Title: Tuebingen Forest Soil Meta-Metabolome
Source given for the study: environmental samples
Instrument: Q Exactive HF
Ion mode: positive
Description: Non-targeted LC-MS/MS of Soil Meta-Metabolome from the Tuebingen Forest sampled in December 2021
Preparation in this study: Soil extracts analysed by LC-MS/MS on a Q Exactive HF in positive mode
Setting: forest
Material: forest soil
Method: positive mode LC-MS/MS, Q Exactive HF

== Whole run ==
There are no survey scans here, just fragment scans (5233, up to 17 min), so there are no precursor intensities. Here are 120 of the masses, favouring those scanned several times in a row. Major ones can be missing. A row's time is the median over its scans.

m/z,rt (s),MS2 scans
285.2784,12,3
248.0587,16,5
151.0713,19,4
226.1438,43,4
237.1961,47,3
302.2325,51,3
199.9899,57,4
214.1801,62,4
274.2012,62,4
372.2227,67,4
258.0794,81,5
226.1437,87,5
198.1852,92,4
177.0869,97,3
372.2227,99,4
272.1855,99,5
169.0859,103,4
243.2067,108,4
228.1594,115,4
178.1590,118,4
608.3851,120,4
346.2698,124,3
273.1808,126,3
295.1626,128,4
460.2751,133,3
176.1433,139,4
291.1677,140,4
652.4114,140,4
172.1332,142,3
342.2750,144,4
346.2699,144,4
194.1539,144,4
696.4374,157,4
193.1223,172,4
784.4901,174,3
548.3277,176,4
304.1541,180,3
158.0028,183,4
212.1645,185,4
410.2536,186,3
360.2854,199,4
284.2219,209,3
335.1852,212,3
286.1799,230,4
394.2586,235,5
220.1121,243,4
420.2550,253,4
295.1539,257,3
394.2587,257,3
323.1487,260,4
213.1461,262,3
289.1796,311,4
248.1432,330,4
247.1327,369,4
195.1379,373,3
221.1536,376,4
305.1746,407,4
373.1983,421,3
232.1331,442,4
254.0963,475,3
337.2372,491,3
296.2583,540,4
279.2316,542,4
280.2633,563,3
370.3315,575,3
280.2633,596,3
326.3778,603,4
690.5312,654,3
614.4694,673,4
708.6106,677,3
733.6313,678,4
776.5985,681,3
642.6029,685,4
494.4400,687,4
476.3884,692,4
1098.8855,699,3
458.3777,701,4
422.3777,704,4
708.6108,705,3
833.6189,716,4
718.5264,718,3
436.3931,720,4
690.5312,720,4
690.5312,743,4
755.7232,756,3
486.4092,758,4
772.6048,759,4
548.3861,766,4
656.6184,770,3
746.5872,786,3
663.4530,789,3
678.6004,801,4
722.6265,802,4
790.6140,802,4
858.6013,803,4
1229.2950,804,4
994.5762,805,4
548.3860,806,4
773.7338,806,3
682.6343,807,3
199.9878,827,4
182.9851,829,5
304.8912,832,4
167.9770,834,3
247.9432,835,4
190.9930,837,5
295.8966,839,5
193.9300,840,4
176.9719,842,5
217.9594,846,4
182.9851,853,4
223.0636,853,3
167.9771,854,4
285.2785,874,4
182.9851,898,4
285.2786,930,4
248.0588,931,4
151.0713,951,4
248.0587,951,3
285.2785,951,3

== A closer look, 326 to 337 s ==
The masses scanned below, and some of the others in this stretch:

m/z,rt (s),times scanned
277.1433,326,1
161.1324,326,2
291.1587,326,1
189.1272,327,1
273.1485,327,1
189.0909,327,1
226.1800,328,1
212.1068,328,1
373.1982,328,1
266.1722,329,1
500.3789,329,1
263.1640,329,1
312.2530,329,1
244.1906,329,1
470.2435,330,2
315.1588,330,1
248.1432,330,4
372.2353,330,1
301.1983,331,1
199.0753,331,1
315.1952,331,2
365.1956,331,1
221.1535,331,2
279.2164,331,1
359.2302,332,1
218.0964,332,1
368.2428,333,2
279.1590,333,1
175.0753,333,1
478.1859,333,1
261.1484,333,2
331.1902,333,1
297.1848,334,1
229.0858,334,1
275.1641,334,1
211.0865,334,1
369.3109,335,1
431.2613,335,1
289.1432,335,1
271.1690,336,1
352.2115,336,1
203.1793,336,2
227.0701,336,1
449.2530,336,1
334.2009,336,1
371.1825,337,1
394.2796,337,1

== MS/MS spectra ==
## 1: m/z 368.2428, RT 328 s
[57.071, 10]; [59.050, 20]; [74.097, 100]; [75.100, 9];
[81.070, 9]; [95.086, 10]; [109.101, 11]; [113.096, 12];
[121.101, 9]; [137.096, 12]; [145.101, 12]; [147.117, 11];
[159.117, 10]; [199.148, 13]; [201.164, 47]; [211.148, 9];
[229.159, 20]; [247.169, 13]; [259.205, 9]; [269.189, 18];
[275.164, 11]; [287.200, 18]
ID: The ion is C20H34NO5+. (p = 0.99).
Peak assignments: m/z 275.164 C17H23O3+; m/z 259.205 C18H27O+; m/z 247.169 C16H23O2+; m/z 201.164 C15H21+; m/z 199.148 C15H19+; m/z 137.096 C9H13O+; m/z 113.096 C7H13O+; m/z 109.101 C8H13+; m/z 95.086 C7H11+; m/z 81.070 C6H9+; m/z 59.050 C3H7O+; m/z 57.071 C4H9+

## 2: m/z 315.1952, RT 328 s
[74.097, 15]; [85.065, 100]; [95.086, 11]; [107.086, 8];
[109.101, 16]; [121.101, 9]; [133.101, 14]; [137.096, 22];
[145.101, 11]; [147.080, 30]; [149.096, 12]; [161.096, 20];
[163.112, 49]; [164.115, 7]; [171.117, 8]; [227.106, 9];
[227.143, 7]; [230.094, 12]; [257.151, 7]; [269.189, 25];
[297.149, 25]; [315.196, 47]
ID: The ion is C20H27O3+. (p = 0.99).
Peak assignments: m/z 315.196 C20H27O3+ precursor; m/z 269.189 C19H25O+ loss of CH2O2; m/z 230.094 C14H14O3+•; m/z 227.143 C16H19O+ loss of C4H8O2; m/z 227.106 C15H15O2+ loss of C5H12O; m/z 171.117 C13H15+; m/z 163.112 C11H15O+; m/z 161.096 C11H13O+; m/z 149.096 C10H13O+; m/z 147.080 C10H11O+; m/z 137.096 C9H13O+; m/z 109.101 C8H13+; m/z 107.086 C8H11+; m/z 95.086 C7H11+; m/z 85.065 C5H9O+

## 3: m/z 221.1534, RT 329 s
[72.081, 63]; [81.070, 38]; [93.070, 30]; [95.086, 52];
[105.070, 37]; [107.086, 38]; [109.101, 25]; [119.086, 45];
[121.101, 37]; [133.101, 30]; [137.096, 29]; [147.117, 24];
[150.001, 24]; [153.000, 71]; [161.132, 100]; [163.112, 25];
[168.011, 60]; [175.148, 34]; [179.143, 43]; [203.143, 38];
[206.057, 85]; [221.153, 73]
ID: Likely formula C14H20O2 ([M+H]+, ion C14H21O2+). (p = 0.84).
Peak assignments: m/z 221.153 C14H21O2+ precursor; m/z 203.143 C14H19O+ loss of H2O; m/z 179.143 C12H19O+ loss of C2H2O; m/z 175.148 C13H19+ loss of CH2O2; m/z 163.112 C11H15O+ loss of C3H6O; m/z 161.132 C12H17+ loss of C2H4O2; m/z 137.096 C9H13O+ loss of C5H8O; m/z 119.086 C9H11+; m/z 109.101 C8H13+; m/z 107.086 C8H11+; m/z 105.070 C8H9+; m/z 95.086 C7H11+; m/z 93.070 C7H9+; m/z 81.070 C6H9+
Structure candidates for C14H20O2 [M+H]+, most likely first: 0.06 (4-methyl-8-methylidene-2-adamantyl) acetate, C=C1C2CC3CC1C(OC(C)=O)C(C2)C3C; 0.04 C=C1CC(OC(C)=O)CCC2=C(C)CCC12; 0.90 not listed

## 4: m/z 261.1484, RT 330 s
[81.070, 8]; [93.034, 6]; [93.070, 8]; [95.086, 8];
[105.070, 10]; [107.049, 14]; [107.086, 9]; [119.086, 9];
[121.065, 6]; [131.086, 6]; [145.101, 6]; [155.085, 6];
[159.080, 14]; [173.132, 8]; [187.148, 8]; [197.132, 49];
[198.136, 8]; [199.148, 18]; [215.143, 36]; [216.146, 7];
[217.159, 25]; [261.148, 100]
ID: The ion is C16H21O3+. (p = 1.00).
Peak assignments: m/z 261.148 C16H21O3+ precursor; m/z 217.159 C15H21O+ loss of CO2; m/z 215.143 C15H19O+ loss of CH2O2; m/z 199.148 C15H19+ loss of CH2O3; m/z 197.132 C15H17+ loss of CH2O2 + H2O; m/z 187.148 C14H19+ loss of C2H2O3; m/z 173.132 C13H17+ loss of C3H4O3; m/z 159.080 C11H11O+; m/z 155.085 C12H11+; m/z 121.065 C8H9O+; m/z 119.086 C9H11+; m/z 107.086 C8H11+; m/z 107.049 C7H7O+; m/z 105.070 C8H9+; m/z 95.086 C7H11+; m/z 93.070 C7H9+; m/z 93.034 C6H5O+; m/z 81.070 C6H9+

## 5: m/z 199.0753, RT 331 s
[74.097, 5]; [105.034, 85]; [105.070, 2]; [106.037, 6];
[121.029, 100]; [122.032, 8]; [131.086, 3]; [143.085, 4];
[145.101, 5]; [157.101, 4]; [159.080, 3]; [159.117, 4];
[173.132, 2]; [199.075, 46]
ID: Likely formula C13H10O2 ([M+H]+, ion C13H11O2+). (p = 0.96). Likely class: Benzene and substituted derivatives.
Peak assignments: m/z 199.075 C13H11O2+ precursor; m/z 143.085 C11H11+ loss of C2O2; m/z 121.029 C7H5O2+ loss of C6H6; m/z 105.034 C7H5O+ loss of C6H6O
Structure candidates for C13H10O2 [M+H]+, most likely first: 0.19 4-Hydroxybenzophenone, O=C(c1ccccc1)c1ccc(O)cc1; 0.11 2-Hydroxybenzophenone, O=C(c1ccccc1)c1ccccc1O; 0.04 (3-hydroxyphenyl)-phenylmethanone, O=C(c1ccccc1)c1cccc(O)c1; 0.66 not listed

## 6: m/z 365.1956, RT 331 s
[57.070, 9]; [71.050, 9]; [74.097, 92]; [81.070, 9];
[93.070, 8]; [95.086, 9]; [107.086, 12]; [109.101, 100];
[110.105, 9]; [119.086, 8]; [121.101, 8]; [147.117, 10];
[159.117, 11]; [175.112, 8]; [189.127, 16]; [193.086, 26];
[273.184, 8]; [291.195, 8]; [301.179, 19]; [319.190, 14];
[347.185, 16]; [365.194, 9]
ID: Likely formula C20H28O6 ([M+H]+, ion C20H29O6+). (p = 0.74).
Peak assignments: m/z 365.194 C20H29O6+ precursor; m/z 347.185 C20H27O5+ loss of H2O; m/z 193.086 C11H13O3+; m/z 189.127 C13H17O+; m/z 175.112 C12H15O+; m/z 119.086 C9H11+; m/z 109.101 C8H13+; m/z 107.086 C8H11+; m/z 95.086 C7H11+; m/z 93.070 C7H9+; m/z 81.070 C6H9+; m/z 71.050 C4H7O+; m/z 57.070 C4H9+

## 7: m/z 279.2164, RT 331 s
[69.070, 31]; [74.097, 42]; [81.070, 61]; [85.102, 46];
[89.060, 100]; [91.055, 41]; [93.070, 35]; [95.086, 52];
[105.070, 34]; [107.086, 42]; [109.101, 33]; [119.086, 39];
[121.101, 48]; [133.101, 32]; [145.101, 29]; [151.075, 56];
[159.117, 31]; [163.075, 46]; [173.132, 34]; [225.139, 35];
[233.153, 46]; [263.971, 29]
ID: Ion formula probably C14H31O5+. (p = 0.62).
Peak assignments: m/z 119.086 C9H11+; m/z 109.101 C8H13+; m/z 107.086 C8H11+; m/z 105.070 C8H9+; m/z 95.086 C7H11+; m/z 93.070 C7H9+; m/z 91.055 C7H7+; m/z 89.060 C4H9O2+; m/z 85.102 C6H13+; m/z 81.070 C6H9+; m/z 69.070 C5H9+

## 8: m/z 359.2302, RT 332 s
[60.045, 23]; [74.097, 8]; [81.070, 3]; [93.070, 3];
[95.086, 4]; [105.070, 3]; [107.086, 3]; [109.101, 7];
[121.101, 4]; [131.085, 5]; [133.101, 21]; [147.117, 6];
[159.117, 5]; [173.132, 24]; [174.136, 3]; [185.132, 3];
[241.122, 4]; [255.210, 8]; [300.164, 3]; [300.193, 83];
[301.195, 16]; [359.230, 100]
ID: By mass alone: 173.132 C13H17+, 109.101 C8H13+, 74.097 C4H12N+. No confident formula. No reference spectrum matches.

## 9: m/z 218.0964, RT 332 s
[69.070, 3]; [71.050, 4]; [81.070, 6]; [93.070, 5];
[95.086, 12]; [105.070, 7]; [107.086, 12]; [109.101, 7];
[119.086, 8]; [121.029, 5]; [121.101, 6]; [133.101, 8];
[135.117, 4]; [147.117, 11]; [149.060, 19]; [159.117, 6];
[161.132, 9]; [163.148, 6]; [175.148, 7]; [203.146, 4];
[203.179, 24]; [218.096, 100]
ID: By mass alone: 109.101 C8H13+, 107.086 C8H11+, 95.086 C7H11+, 93.070 C7H9+, 81.070 C6H9+, 71.050 C4H7O+. No confident formula. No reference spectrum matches.

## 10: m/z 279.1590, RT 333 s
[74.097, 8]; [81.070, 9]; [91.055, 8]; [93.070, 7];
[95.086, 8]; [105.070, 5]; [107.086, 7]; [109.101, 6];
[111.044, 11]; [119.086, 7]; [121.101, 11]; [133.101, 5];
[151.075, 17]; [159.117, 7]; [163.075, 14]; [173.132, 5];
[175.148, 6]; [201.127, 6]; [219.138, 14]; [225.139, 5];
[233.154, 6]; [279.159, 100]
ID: The ion is C16H23O4+. (p = 1.00).
Peak assignments: m/z 279.159 C16H23O4+ precursor; m/z 233.154 C15H21O2+ loss of CH2O2; m/z 219.138 C14H19O2+ loss of C2H4O2; m/z 201.127 C14H17O+ loss of C2H6O3; m/z 175.148 C13H19+; m/z 173.132 C13H17+; m/z 163.075 C10H11O2+; m/z 151.075 C9H11O2+; m/z 119.086 C9H11+; m/z 111.044 C6H7O2+; m/z 109.101 C8H13+; m/z 107.086 C8H11+; m/z 105.070 C8H9+; m/z 95.086 C7H11+; m/z 93.070 C7H9+; m/z 91.055 C7H7+; m/z 81.070 C6H9+

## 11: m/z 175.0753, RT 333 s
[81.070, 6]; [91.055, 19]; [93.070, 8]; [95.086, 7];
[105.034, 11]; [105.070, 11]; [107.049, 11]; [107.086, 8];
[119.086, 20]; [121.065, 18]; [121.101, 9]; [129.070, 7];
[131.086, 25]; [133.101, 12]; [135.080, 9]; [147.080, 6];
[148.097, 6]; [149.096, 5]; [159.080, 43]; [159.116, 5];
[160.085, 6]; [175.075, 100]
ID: The ion is C11H11O2+. (p = 1.00).
Peak assignments: m/z 175.075 C11H11O2+ precursor; m/z 147.080 C10H11O+ loss of CO; m/z 129.070 C10H9+ loss of CH2O2; m/z 121.065 C8H9O+ loss of C3H2O; m/z 119.086 C9H11+ loss of C2O2; m/z 107.049 C7H7O+ loss of C4H4O; m/z 105.070 C8H9+ loss of C3H2O2; m/z 105.034 C7H5O+ loss of C4H6O; m/z 93.070 C7H9+ loss of C4H2O2; m/z 91.055 C7H7+ loss of C4H4O2

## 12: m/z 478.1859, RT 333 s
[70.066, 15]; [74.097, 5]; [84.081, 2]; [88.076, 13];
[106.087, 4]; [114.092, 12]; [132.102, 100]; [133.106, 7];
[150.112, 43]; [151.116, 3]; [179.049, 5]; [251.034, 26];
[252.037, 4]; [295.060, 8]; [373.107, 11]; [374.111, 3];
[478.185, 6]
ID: Likely formula C27H27NO7 ([M+H]+, ion C27H28NO7+). (p = 0.90).
Peak assignments: m/z 478.185 C27H28NO7+ precursor; m/z 373.107 C23H17O5+; m/z 295.060 C17H11O5+; m/z 179.049 C13H7O+; m/z 150.112 C6H16NO3+; m/z 132.102 C6H14NO2+; m/z 114.092 C6H12NO+; m/z 88.076 C4H10NO+; m/z 74.097 C4H12N+; m/z 70.066 C4H8N+

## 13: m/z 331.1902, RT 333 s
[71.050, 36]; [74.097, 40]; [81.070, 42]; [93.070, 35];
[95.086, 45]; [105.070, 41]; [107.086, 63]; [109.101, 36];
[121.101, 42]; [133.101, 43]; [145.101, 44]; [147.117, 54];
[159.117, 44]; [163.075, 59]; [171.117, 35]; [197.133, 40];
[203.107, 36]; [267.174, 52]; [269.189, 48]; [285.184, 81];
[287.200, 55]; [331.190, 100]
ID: The ion is C20H27O4+. (p = 0.99).
Peak assignments: m/z 331.190 C20H27O4+ precursor; m/z 287.200 C19H27O2+ loss of CO2; m/z 267.174 C19H23O+ loss of CH2O2 + H2O; m/z 203.107 C13H15O2+; m/z 197.133 C15H17+; m/z 171.117 C13H15+; m/z 163.075 C10H11O2+; m/z 109.101 C8H13+; m/z 107.086 C8H11+; m/z 105.070 C8H9+; m/z 95.086 C7H11+; m/z 93.070 C7H9+; m/z 81.070 C6H9+; m/z 71.050 C4H7O+

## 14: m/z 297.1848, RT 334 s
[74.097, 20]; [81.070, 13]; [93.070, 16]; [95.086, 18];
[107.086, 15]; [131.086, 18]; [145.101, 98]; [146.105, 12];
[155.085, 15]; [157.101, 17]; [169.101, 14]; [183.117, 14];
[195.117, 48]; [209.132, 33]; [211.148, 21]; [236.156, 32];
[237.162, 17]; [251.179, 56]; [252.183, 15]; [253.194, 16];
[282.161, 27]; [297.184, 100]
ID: The ion is C20H25O2+. (p = 1.00). Likely class: Prenol lipids.
Peak assignments: m/z 297.184 C20H25O2+ precursor; m/z 282.161 C19H22O2+•; m/z 251.179 C19H23+ loss of CH2O2; m/z 236.156 C18H20+•; m/z 211.148 C16H19+ loss of C4H6O2; m/z 209.132 C16H17+ loss of C4H8O2; m/z 195.117 C15H15+; m/z 183.117 C14H15+; m/z 169.101 C13H13+; m/z 157.101 C12H13+; m/z 155.085 C12H11+; m/z 107.086 C8H11+; m/z 95.086 C7H11+; m/z 93.070 C7H9+; m/z 81.070 C6H9+

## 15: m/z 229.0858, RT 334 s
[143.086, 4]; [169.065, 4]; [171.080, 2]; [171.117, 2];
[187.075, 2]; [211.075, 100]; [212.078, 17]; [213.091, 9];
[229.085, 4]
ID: Likely formula C14H12O3 ([M+H]+, ion C14H13O3+). (p = 0.97).
Peak assignments: m/z 229.085 C14H13O3+ precursor; m/z 211.075 C14H11O2+ loss of H2O

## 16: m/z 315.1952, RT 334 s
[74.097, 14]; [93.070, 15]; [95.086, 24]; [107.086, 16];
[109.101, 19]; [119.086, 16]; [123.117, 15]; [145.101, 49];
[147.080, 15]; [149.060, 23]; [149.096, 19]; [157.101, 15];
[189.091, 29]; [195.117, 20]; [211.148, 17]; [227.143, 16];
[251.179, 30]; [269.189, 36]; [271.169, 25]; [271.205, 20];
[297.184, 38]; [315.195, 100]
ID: The ion is C20H27O3+. (p = 1.00). Likely class: Prenol lipids.
Peak assignments: m/z 315.195 C20H27O3+ precursor; m/z 297.184 C20H25O2+ loss of H2O; m/z 269.189 C19H25O+ loss of CH2O2; m/z 251.179 C19H23+ loss of CH2O2 + H2O; m/z 227.143 C16H19O+ loss of C4H8O2; m/z 211.148 C16H19+; m/z 195.117 C15H15+; m/z 189.091 C12H13O2+; m/z 157.101 C12H13+; m/z 149.096 C10H13O+; m/z 149.060 C9H9O2+; m/z 147.080 C10H11O+; m/z 123.117 C9H15+; m/z 119.086 C9H11+; m/z 109.101 C8H13+; m/z 107.086 C8H11+; m/z 95.086 C7H11+; m/z 93.070 C7H9+
Structure candidates, most likely first: 0.27 CC(C)(O)c1ccc2c(c1)C(O)CC1C(C)(C(=O)O)CCCC21C as [M+H-H2O]+; 0.04 15-Hydroxy-6-en-dehydroabietic acid, CC(C)(O)c1ccc2c(c1)C=CC1C(C)(C(=O)O)CCCC21C as [M+H]+; 0.03 CC(C)(O)c1ccc2c(c1)CCC1C(C)(C(=O)O)CCC(O)C21C as [M+H-H2O]+; 0.66 not listed

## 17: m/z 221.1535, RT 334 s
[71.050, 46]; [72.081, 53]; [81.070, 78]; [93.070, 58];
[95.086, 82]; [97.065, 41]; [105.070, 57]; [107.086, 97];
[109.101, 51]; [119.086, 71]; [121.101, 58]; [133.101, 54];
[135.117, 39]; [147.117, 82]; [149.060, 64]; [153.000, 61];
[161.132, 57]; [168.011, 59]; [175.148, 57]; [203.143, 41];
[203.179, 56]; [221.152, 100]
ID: The ion is C14H21O2+. (p = 1.00).
Peak assignments: m/z 221.152 C14H21O2+ precursor; m/z 203.143 C14H19O+ loss of H2O; m/z 175.148 C13H19+ loss of CH2O2; m/z 161.132 C12H17+ loss of C2H4O2; m/z 149.060 C9H9O2+ loss of C5H12; m/z 135.117 C10H15+ loss of C4H6O2; m/z 119.086 C9H11+; m/z 109.101 C8H13+; m/z 107.086 C8H11+; m/z 105.070 C8H9+; m/z 97.065 C6H9O+; m/z 95.086 C7H11+; m/z 93.070 C7H9+; m/z 81.070 C6H9+; m/z 71.050 C4H7O+

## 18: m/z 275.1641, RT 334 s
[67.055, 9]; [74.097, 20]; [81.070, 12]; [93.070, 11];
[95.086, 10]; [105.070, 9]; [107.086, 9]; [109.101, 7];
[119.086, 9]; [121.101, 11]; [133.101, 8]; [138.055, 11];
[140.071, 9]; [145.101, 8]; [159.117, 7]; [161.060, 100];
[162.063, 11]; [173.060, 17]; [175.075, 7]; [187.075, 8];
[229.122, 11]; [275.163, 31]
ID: The ion is C17H23O3+. (p = 0.99).
Peak assignments: m/z 275.163 C17H23O3+ precursor; m/z 229.122 C15H17O2+ loss of C2H6O; m/z 187.075 C12H11O2+ loss of C5H12O; m/z 175.075 C11H11O2+; m/z 173.060 C11H9O2+; m/z 161.060 C10H9O2+; m/z 119.086 C9H11+; m/z 109.101 C8H13+; m/z 107.086 C8H11+; m/z 105.070 C8H9+; m/z 95.086 C7H11+; m/z 93.070 C7H9+; m/z 81.070 C6H9+; m/z 67.055 C5H7+
Structure candidates for C17H22O3 [M+H]+, most likely first: 0.18 CC1(CO)CCCC2(C)c3ccc(O)cc3C(=O)CC12; 0.03 13-Hydroxy-8,11,13-podocarpatrien-18-oic acid, CC1(C(=O)O)CCCC2(C)c3ccc(O)cc3CCC12; 0.03 CC12CCC(O)C(C)(C)C1CC(=O)c1cc(O)ccc12 (in silico); 0.76 not listed

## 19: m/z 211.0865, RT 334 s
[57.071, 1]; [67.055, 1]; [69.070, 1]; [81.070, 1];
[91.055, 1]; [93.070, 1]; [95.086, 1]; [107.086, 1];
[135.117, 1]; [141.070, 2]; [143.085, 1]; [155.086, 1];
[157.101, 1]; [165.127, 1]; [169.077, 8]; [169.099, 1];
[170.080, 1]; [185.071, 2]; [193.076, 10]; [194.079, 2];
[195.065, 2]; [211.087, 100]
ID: [M+H]+ of C13H10N2O, probably 1-acetyl beta carboline, CC(=O)c1nccc2c1[nH]c1ccccc12. (p = 0.75).
Peak assignments: m/z 211.087 C13H11N2O+ precursor; m/z 193.076 C13H9N2+ loss of H2O; m/z 185.071 C11H9N2O+ loss of C2H2; m/z 169.077 C11H9N2+ loss of C2H2O; m/z 155.086 C12H11+ loss of CN2O; m/z 143.085 C11H11+ loss of C2N2O; m/z 141.070 C11H9+ loss of C2H2N2O; m/z 91.055 C7H7+; m/z 67.055 C5H7+
Structure candidates for C13H10N2O [M+H]+, most likely first: 0.75 1-acetyl beta carboline, CC(=O)c1nccc2c1[nH]c1ccccc12; 0.04 1-(9H-pyrido[3,4-b]indol-8-yl)ethanone, CC(=O)c1cccc2c1[nH]c1cnccc12; 0.04 1-(9H-pyrido[3,4-b]indol-4-yl)ethanone, CC(=O)c1cncc2[nH]c3ccccc3c12; 0.17 not listed

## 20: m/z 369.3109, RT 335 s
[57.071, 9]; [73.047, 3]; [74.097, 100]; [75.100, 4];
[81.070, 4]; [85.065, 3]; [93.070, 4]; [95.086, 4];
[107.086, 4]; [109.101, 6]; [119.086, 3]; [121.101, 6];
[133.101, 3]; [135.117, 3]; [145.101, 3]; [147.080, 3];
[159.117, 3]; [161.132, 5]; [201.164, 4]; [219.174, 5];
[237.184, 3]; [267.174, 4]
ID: Candidate ion formulas, none certain: C21H41N2O3+ 0.64. If C21H41N2O3+: peaks explained: 161.132 C12H17+, 109.101 C8H13+, 107.086 C8H11+, 95.086 C7H11+, 74.097 C4H12N+, 57.071 C4H9+. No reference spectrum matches.

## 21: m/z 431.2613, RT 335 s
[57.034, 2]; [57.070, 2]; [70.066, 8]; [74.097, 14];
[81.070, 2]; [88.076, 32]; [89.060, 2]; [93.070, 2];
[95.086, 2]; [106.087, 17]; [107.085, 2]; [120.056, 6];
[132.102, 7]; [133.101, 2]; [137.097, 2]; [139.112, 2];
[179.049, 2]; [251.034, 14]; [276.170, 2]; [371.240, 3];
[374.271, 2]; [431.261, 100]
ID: By mass alone: 139.112 C9H15O+, 137.097 C9H13O+, 132.102 C6H14NO2+, 120.056 C6H6N3+, 107.085 C8H11+, 106.087 C4H12NO2+, 95.086 C7H11+, 93.070 C7H9+, 89.060 C4H9O2+, 88.076 C4H10NO+, 81.070 C6H9+, 74.097 C4H12N+, 70.066 C4H8N+. Commonly read as 70.066 (proline immonium), though other structures fit. Candidate ion formulas, none certain: C18H35N6O6+ 0.20. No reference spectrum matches.

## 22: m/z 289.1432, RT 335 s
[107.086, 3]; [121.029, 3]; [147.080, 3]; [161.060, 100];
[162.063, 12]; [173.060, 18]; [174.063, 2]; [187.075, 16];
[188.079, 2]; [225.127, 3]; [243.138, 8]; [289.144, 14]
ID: The ion is C17H21O4+. (p = 1.00). Likely class: Prenol lipids.
Peak assignments: m/z 289.144 C17H21O4+ precursor; m/z 243.138 C16H19O2+ loss of CH2O2; m/z 187.075 C12H11O2+; m/z 173.060 C11H9O2+; m/z 161.060 C10H9O2+

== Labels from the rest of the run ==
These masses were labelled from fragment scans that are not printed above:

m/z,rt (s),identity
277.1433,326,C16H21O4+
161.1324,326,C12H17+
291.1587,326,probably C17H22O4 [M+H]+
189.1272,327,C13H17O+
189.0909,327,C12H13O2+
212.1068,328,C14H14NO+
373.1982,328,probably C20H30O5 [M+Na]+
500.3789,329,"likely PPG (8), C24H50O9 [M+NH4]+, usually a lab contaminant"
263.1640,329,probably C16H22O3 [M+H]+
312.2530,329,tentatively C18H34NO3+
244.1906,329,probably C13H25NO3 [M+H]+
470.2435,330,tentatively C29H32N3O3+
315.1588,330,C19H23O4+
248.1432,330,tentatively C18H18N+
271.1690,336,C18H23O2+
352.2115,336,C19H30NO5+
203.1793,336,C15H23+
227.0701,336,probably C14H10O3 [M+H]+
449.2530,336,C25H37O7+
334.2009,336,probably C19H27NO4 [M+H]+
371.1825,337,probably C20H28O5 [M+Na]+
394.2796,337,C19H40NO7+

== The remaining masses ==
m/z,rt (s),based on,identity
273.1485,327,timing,probably [M+H-H2O]+ of the molecule that gives 291.1587 (C17H22O4)
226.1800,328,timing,probably [M+H-H2O]+ of the molecule that gives 244.1906 (C13H25NO3)
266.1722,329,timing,probably [M+Na]+ of the molecule that gives 244.1906 (C13H25NO3)
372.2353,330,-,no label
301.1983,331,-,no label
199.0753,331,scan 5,probably C13H10O2 [M+H]+
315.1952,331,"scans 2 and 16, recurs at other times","C20H27O3+ (perhaps background, or a peak's tail)"
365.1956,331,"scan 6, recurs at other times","probably C20H28O6 [M+H]+ (perhaps background, or a peak's tail)"
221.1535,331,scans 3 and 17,probably C14H20O2 [M+H]+
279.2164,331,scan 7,tentatively C14H31O5+
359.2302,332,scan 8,no label
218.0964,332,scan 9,no label
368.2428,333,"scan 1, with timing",probably [M+NH4]+ of the molecule that gives 373.1982 (C20H30O5)
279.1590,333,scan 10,C16H23O4+
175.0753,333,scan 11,C11H11O2+
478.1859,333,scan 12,probably C27H27NO7 [M+H]+
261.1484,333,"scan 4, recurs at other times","C16H21O3+ (perhaps background, or a peak's tail)"
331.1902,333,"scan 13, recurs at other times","C20H27O4+ (perhaps background, or a peak's tail)"
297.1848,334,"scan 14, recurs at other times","C20H25O2+ (perhaps background, or a peak's tail)"
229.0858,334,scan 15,probably C14H12O3 [M+H]+
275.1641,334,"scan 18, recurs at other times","C17H23O3+ (perhaps background, or a peak's tail)"
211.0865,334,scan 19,"likely 1-acetyl beta carboline, C13H10N2O [M+H]+"
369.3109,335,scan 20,no label
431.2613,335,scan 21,no label
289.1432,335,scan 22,C17H21O4+

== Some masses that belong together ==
- At 326 s, 2 masses probably come from one molecule, C17H22O4: 291.1587 [M+H]+ and 273.1485 [M+H-H2O]+.
- At 328 s, 2 masses probably come from one molecule, C20H30O5: 373.1982 [M+Na]+ and 368.2428 [M+NH4]+.
- At 329 s, 3 masses probably come from one molecule, C13H25NO3: 244.1906 [M+H]+, 266.1722 [M+Na]+ and 226.1800 [M+H-H2O]+.